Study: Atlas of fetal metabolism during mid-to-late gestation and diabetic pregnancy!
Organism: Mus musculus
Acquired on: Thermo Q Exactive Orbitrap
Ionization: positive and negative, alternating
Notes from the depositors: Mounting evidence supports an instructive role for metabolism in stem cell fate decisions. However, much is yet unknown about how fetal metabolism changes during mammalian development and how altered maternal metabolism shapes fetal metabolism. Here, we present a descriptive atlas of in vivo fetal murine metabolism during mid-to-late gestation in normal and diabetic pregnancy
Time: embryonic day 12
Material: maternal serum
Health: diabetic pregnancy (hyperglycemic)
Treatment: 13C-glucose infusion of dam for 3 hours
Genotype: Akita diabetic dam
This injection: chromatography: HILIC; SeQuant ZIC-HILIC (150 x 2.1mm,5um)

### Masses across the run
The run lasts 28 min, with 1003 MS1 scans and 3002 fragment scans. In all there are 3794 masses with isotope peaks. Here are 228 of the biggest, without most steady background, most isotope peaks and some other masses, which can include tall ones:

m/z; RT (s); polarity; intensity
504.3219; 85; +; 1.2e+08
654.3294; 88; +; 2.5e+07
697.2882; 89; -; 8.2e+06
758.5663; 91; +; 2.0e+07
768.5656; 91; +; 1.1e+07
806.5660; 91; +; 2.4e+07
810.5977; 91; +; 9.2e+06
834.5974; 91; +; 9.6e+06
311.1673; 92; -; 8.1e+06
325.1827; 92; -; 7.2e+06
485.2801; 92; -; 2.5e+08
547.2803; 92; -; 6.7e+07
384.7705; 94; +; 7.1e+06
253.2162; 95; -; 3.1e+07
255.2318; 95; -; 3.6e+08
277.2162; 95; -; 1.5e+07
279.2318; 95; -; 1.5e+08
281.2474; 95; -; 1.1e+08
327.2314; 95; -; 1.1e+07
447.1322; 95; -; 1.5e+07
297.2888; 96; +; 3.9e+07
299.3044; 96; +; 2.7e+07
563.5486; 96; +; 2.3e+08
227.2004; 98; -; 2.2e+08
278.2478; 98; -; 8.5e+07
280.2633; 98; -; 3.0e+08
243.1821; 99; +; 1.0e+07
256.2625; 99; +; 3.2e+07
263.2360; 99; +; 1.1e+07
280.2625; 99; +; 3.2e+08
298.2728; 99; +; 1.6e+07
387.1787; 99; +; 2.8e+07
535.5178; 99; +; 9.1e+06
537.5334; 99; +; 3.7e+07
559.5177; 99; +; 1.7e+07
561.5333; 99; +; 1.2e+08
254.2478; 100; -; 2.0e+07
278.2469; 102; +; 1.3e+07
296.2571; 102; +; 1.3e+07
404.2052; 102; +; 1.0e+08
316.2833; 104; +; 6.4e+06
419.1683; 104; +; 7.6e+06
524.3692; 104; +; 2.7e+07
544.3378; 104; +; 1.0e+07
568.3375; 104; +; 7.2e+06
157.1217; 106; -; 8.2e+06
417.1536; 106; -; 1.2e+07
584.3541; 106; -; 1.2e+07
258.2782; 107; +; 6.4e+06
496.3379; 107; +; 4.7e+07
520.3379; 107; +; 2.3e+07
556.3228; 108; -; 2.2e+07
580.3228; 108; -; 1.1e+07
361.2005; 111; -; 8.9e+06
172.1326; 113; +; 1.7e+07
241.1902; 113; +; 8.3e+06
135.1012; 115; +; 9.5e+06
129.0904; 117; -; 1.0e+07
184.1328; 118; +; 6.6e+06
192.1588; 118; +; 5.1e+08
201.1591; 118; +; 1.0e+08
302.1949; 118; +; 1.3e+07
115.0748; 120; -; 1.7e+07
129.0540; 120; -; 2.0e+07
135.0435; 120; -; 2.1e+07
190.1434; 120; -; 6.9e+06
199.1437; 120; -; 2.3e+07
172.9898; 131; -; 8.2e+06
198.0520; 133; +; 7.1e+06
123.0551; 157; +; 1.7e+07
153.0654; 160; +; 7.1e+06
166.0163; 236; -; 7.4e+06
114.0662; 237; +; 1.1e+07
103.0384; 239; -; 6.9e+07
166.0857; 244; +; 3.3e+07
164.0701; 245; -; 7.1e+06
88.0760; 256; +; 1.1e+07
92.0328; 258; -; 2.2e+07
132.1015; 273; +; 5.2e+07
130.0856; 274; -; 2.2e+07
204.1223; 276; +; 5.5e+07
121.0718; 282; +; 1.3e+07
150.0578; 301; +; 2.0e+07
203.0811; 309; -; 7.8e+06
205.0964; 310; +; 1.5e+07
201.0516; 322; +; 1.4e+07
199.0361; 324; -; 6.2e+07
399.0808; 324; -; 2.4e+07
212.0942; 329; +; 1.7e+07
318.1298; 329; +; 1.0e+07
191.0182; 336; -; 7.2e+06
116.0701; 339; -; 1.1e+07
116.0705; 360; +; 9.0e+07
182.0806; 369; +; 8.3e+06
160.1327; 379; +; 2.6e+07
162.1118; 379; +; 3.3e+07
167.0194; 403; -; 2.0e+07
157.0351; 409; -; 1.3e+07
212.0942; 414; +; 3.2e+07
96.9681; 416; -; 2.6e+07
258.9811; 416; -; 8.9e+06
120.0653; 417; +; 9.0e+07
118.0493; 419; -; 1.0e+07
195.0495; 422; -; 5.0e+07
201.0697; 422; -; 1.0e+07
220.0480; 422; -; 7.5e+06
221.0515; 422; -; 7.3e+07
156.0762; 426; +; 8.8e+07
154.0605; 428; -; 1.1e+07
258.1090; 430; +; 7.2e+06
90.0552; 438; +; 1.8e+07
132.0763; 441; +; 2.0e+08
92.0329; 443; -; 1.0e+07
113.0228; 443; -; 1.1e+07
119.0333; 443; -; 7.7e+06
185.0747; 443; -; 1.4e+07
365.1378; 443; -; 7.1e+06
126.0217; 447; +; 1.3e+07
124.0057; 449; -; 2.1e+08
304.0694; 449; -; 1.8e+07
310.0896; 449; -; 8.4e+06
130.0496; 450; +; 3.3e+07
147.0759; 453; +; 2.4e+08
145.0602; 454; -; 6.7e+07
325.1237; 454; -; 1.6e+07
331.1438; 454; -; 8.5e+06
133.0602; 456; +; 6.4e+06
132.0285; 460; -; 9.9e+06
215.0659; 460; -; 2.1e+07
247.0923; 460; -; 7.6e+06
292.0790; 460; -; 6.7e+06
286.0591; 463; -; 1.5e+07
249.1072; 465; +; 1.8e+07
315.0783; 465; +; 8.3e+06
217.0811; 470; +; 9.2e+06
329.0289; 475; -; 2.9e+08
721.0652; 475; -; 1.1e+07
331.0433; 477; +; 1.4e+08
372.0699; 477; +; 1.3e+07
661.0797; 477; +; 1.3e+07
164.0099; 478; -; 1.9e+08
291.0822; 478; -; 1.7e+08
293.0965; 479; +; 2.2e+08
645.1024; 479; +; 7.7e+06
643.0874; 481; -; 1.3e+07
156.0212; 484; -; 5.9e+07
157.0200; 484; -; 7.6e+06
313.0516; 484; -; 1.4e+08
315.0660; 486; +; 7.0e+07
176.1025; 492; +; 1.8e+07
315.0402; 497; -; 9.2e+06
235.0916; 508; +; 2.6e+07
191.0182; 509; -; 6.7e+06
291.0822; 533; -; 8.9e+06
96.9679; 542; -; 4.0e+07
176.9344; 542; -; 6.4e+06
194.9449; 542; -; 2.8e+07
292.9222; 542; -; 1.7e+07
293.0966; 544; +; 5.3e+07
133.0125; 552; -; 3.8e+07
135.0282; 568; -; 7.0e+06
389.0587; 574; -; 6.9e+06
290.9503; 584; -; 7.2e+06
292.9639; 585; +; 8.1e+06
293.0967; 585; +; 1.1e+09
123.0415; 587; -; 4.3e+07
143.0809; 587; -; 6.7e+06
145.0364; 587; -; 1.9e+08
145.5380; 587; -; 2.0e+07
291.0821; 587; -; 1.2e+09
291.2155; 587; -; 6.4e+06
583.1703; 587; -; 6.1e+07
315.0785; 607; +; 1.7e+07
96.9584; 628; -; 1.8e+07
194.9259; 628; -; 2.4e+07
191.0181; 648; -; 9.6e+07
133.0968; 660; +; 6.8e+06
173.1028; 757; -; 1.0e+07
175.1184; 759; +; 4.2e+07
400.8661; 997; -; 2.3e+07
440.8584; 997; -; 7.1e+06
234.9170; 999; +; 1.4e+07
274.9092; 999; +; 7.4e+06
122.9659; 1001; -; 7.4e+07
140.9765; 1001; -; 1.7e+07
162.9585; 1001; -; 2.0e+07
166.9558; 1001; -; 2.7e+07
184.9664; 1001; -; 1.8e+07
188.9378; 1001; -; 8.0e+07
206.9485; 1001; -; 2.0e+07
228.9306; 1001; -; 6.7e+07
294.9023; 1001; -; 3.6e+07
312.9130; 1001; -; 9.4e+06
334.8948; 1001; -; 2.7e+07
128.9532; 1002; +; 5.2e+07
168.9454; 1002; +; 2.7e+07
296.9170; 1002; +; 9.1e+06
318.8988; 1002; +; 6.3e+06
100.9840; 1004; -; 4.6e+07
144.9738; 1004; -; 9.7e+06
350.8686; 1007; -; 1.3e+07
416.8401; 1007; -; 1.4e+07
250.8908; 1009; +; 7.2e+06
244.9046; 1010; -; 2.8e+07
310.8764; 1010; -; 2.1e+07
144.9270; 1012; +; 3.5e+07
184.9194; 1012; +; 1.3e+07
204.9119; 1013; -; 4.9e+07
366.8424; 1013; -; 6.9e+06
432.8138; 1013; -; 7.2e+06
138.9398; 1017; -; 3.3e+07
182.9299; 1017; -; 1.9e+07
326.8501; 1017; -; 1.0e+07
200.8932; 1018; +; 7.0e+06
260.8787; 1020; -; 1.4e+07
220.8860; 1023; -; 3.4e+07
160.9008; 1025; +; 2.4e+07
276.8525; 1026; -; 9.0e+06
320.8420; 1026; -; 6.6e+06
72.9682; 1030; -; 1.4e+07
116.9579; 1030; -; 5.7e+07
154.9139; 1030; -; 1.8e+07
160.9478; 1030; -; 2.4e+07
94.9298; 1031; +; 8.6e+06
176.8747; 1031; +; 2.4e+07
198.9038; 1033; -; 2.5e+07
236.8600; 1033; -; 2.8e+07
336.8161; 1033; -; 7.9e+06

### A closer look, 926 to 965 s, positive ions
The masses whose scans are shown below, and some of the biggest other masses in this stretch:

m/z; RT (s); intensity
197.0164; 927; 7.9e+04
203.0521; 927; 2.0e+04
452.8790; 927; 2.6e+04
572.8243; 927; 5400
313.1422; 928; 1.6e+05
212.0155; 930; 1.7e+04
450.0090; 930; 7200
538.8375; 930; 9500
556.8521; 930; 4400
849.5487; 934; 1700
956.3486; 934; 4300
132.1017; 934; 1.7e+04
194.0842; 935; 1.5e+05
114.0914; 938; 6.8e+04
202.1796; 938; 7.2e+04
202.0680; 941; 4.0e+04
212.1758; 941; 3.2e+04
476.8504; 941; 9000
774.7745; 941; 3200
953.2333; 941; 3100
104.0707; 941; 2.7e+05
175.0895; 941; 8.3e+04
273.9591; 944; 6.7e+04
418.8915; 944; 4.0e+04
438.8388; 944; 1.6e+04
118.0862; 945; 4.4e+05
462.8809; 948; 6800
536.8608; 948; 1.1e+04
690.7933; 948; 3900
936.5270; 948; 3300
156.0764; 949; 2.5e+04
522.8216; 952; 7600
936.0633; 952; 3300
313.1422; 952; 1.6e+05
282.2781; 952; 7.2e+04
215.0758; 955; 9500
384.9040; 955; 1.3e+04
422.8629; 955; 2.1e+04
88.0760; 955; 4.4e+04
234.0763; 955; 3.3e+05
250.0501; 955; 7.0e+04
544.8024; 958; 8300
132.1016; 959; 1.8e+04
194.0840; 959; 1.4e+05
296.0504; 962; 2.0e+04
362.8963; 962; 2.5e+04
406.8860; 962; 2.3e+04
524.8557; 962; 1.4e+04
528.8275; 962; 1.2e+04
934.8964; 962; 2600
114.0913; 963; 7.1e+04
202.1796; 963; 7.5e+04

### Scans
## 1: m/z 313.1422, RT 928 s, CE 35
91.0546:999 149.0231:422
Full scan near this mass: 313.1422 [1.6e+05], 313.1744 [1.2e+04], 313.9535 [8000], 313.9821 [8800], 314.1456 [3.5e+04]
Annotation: Likely Benzyl butyl phthalate, CCCCOC(=O)c1ccccc1C(=O)OCc1ccccc1 or a close isomer (C19H20O4, [M+H]+). Class: Benzene and substituted derivatives.

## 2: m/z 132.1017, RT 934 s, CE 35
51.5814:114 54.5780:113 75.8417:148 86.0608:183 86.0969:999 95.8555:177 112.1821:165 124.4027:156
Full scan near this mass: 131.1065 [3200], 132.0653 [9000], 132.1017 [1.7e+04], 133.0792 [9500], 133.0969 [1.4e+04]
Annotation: Ion C6H14NO2+, likely [M+H]+ of C6H13NO2; structure open. Class: Carboxylic acids and derivatives.
Candidates for C6H13NO2 [M+H]+, with the chance of each: 0.27 Leucine, CC(C)CC(N)C(=O)O | 0.05 Isoleucine, CCC(C)C(N)C(=O)O | 0.68 none of these

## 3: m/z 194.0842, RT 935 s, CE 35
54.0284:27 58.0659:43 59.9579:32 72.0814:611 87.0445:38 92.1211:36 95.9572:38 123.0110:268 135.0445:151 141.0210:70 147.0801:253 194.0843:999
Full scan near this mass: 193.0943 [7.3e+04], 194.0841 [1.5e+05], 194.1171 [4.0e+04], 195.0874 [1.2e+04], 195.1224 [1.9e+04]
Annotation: Best ion formula, uncertain: C7H16NO3S+.

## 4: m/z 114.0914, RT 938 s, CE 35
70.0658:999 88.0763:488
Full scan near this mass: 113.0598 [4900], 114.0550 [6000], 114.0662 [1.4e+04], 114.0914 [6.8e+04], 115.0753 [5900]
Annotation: Ion C6H12NO+, likely [M+H]+ of C6H11NO; structure open.
Candidates for C6H13NO2 [M+H-H2O]+, with the chance of each: 0.16 4-(2-Hydroxyethyl)morpholine, OCCN1CCOCC1 | 0.84 none of these

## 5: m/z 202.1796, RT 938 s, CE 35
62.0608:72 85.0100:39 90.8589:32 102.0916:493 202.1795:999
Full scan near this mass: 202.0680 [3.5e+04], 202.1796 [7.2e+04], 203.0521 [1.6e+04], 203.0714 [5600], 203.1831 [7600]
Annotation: [M+H]+ of C11H23NO2, probably 4-Hydroxy-1-(2-hydroxyethyl)-2,2,6,6-tetramethylpiperidine, CC1(C)CC(O)CC(C)(C)N1CCO.
Candidates for C11H23NO2 [M+H]+, with the chance of each: 0.77 4-Hydroxy-1-(2-hydroxyethyl)-2,2,6,6-tetramethylpiperidine, CC1(C)CC(O)CC(C)(C)N1CCO | 0.23 none of these

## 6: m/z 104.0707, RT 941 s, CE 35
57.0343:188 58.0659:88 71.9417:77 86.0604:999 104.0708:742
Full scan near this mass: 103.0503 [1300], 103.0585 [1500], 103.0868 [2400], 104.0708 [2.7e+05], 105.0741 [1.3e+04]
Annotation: Tentatively 3-aminoisobutanoic acid, CC(CN)C(=O)O (C4H9NO2, [M+H]+).
Candidates for C4H9NO2 [M+H]+, with the chance of each: 0.62 3-aminoisobutanoic acid, CC(CN)C(=O)O | 0.38 none of these

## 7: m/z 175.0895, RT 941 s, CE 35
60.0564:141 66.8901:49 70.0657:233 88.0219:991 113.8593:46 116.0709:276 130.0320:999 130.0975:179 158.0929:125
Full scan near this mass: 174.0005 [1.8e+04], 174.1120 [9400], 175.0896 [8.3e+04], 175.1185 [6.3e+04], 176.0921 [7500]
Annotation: Tentatively N,N-dimethylmorpholine-4-carbothioamide, CN(C)C(=S)N1CCOCC1 (C7H14N2OS, [M+H]+).
Candidates for C7H14N2OS [M+H]+, with the chance of each: 0.55 N,N-dimethylmorpholine-4-carbothioamide, CN(C)C(=S)N1CCOCC1 | 0.45 none of these

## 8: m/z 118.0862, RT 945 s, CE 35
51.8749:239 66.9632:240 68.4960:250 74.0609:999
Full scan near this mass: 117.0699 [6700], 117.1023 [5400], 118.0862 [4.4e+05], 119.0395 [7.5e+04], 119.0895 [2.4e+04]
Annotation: Ion formula C5H12NO2+; adduct and structure open. A better scan would help confirm this.

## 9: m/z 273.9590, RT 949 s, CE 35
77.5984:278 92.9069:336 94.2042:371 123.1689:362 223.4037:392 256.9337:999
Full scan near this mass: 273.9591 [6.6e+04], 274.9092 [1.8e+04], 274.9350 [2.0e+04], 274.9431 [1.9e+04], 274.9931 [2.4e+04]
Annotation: Best ion formula, uncertain: C12H4Cl2FNNa+. A better scan would help confirm this. Some main peaks are unassigned, so the spectrum may be mixed.

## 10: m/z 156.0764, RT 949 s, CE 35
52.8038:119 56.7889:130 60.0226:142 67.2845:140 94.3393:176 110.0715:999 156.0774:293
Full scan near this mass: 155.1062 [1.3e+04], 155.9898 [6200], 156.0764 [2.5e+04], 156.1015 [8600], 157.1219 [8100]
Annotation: Ion C6H10N3O2+, likely [M+H]+ of C6H9N3O2; structure open. A better scan would help confirm this. The spectrum may be mixed.
Candidates for C6H9N3O2 [M+H]+, with the chance of each: 0.30 histidine, NC(Cc1c[nH]cn1)C(=O)O | 0.04 3-(1-Pyrazolyl)-alanine, NC(Cn1cccn1)C(=O)O | 0.03 Cc1ncc(N)n1CC(=O)O (in silico) | 0.63 none of these

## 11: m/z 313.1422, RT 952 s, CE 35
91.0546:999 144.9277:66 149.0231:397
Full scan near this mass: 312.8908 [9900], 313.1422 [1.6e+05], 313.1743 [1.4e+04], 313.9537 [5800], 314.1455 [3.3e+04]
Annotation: Likely Benzyl butyl phthalate, CCCCOC(=O)c1ccccc1C(=O)OCc1ccccc1 or a close isomer (C19H20O4, [M+H]+). Class: Benzene and substituted derivatives.

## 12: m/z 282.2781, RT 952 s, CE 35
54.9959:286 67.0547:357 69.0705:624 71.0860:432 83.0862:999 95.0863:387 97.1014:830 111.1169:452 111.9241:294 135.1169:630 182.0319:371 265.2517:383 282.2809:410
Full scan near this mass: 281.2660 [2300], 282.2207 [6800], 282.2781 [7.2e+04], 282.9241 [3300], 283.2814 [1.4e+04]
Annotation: Ion formula C18H36NO+; adduct and structure open. Class: Fatty Acyls. A better scan would help confirm this.

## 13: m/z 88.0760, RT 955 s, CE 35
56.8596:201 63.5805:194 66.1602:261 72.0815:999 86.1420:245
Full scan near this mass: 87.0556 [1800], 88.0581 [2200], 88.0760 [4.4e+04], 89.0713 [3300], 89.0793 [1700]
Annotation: Ion formula C4H10NO+; adduct and structure open. A better scan would help confirm this.

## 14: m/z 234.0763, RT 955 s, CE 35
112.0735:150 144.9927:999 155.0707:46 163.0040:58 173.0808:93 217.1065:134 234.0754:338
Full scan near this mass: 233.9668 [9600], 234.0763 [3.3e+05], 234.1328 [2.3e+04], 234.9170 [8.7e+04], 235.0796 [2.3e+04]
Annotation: Tentatively C[N+](C)(CCO)CCCS(=O)(=O)[O-] (C7H17NO4S, [M+Na]+). Class: Organic sulfonic acids and derivatives.
Candidates for C7H17NO4S [M+Na]+, with the chance of each: 0.58 C[N+](C)(CCO)CCCS(=O)(=O)[O-] | 0.42 none of these

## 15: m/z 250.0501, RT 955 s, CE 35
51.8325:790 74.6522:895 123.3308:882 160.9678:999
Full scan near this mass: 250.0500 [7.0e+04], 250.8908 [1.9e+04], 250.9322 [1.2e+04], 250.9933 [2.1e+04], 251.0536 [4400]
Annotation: Ion formula C7H17KNO4S+; adduct and structure open. Another ion of the same compound would help confirm this. Some main peaks are unassigned, so the spectrum may be mixed.

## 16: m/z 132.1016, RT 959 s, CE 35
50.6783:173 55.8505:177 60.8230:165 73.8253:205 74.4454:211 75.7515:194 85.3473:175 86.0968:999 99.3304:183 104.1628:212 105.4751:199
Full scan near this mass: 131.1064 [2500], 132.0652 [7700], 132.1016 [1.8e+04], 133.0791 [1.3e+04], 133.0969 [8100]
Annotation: Ion formula C6H14NO2+; adduct and structure open. A better scan would help confirm this. Some main peaks are unassigned, so the spectrum may be mixed.

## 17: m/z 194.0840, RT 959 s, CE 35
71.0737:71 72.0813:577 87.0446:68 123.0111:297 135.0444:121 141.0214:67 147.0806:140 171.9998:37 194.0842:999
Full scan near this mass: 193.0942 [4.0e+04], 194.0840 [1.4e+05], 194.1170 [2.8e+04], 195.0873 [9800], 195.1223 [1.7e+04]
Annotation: Best ion formula, uncertain: C7H16NO3S+.

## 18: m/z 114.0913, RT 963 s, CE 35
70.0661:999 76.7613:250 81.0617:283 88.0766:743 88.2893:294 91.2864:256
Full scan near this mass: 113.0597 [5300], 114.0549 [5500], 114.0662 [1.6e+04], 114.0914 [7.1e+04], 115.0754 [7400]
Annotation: Best ion formula, uncertain: C6H12NO+.
Candidates for C6H11NO [M+H]+, with the chance of each: 0.26 2,4,5-trimethyl-2,5-dihydro-1,3-oxazole, CC1=NC(C)OC1C | 0.74 none of these

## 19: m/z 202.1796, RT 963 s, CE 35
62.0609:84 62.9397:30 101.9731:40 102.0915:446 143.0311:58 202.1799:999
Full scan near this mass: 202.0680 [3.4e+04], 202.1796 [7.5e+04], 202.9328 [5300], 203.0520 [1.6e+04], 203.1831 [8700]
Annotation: [M+H]+ of C11H23NO2, probably 4-Hydroxy-1-(2-hydroxyethyl)-2,2,6,6-tetramethylpiperidine, CC1(C)CC(O)CC(C)(C)N1CCO.
Candidates for C11H23NO2 [M+H]+, with the chance of each: 0.76 4-Hydroxy-1-(2-hydroxyethyl)-2,2,6,6-tetramethylpiperidine, CC1(C)CC(O)CC(C)(C)N1CCO | 0.24 none of these

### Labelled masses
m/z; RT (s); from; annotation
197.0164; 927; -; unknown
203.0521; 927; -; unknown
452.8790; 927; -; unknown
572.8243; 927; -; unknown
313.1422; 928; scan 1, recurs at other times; likely Benzyl butyl phthalate or an isomer, C19H20O4 [M+H]+, usually a lab contaminant (perhaps background, or a peak's tail)
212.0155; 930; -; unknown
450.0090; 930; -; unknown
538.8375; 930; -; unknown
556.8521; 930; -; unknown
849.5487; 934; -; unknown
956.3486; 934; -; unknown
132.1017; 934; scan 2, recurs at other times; probably C6H13NO2 [M+H]+ (perhaps background, or a peak's tail)
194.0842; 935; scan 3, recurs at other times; tentatively C7H16NO3S+ (perhaps background, or a peak's tail)
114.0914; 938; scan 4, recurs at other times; probably C6H11NO [M+H]+ (perhaps background, or a peak's tail)
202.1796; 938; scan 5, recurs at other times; likely 4-Hydroxy-1-(2-hydroxyethyl)-2,2,6,6-tetramethylpiperidine, C11H23NO2 [M+H]+, usually a lab contaminant (perhaps background, or a peak's tail)
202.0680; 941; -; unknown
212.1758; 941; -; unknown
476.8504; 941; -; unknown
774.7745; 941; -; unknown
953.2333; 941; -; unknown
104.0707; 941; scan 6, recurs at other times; tentatively 3-aminoisobutanoic acid, C4H9NO2 [M+H]+ (perhaps background, or a peak's tail)
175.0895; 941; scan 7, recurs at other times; tentatively N,N-dimethylmorpholine-4-carbothioamide, C7H14N2OS [M+H]+ (perhaps background, or a peak's tail)
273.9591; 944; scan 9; tentatively C12H4Cl2FNNa+ (the spectrum may be mixed)
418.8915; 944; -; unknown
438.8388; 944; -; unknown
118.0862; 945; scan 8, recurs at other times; probably C5H12NO2+ (perhaps background, or a peak's tail)
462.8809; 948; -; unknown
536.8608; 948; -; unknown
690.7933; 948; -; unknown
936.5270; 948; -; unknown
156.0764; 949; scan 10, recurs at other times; probably C6H9N3O2 [M+H]+ (the spectrum may be mixed) (perhaps background, or a peak's tail)
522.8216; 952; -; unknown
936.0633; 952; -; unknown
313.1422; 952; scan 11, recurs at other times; likely Benzyl butyl phthalate or an isomer, C19H20O4 [M+H]+, usually a lab contaminant (perhaps background, or a peak's tail)
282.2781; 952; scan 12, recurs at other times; probably C18H36NO+ (perhaps background, or a peak's tail)
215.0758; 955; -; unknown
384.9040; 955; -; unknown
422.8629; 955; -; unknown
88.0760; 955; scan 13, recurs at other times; probably C4H10NO+ (perhaps background, or a peak's tail)
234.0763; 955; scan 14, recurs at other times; tentatively C[N+](C)(CCO)CCCS(=O)(=O)[O-], C7H17NO4S [M+Na]+, usually a lab contaminant (perhaps background, or a peak's tail)
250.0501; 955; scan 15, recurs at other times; probably C7H17KNO4S+ (the spectrum may be mixed) (perhaps background, or a peak's tail)
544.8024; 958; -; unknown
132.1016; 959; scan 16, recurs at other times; probably C6H14NO2+ (the spectrum may be mixed) (perhaps background, or a peak's tail)
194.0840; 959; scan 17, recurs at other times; tentatively C7H16NO3S+ (perhaps background, or a peak's tail)
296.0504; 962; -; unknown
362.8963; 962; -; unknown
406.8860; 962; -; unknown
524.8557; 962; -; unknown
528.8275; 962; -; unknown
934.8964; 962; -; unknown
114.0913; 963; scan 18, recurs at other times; tentatively C6H12NO+ (perhaps background, or a peak's tail)
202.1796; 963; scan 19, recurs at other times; likely 4-Hydroxy-1-(2-hydroxyethyl)-2,2,6,6-tetramethylpiperidine, C11H23NO2 [M+H]+, usually a lab contaminant (perhaps background, or a peak's tail)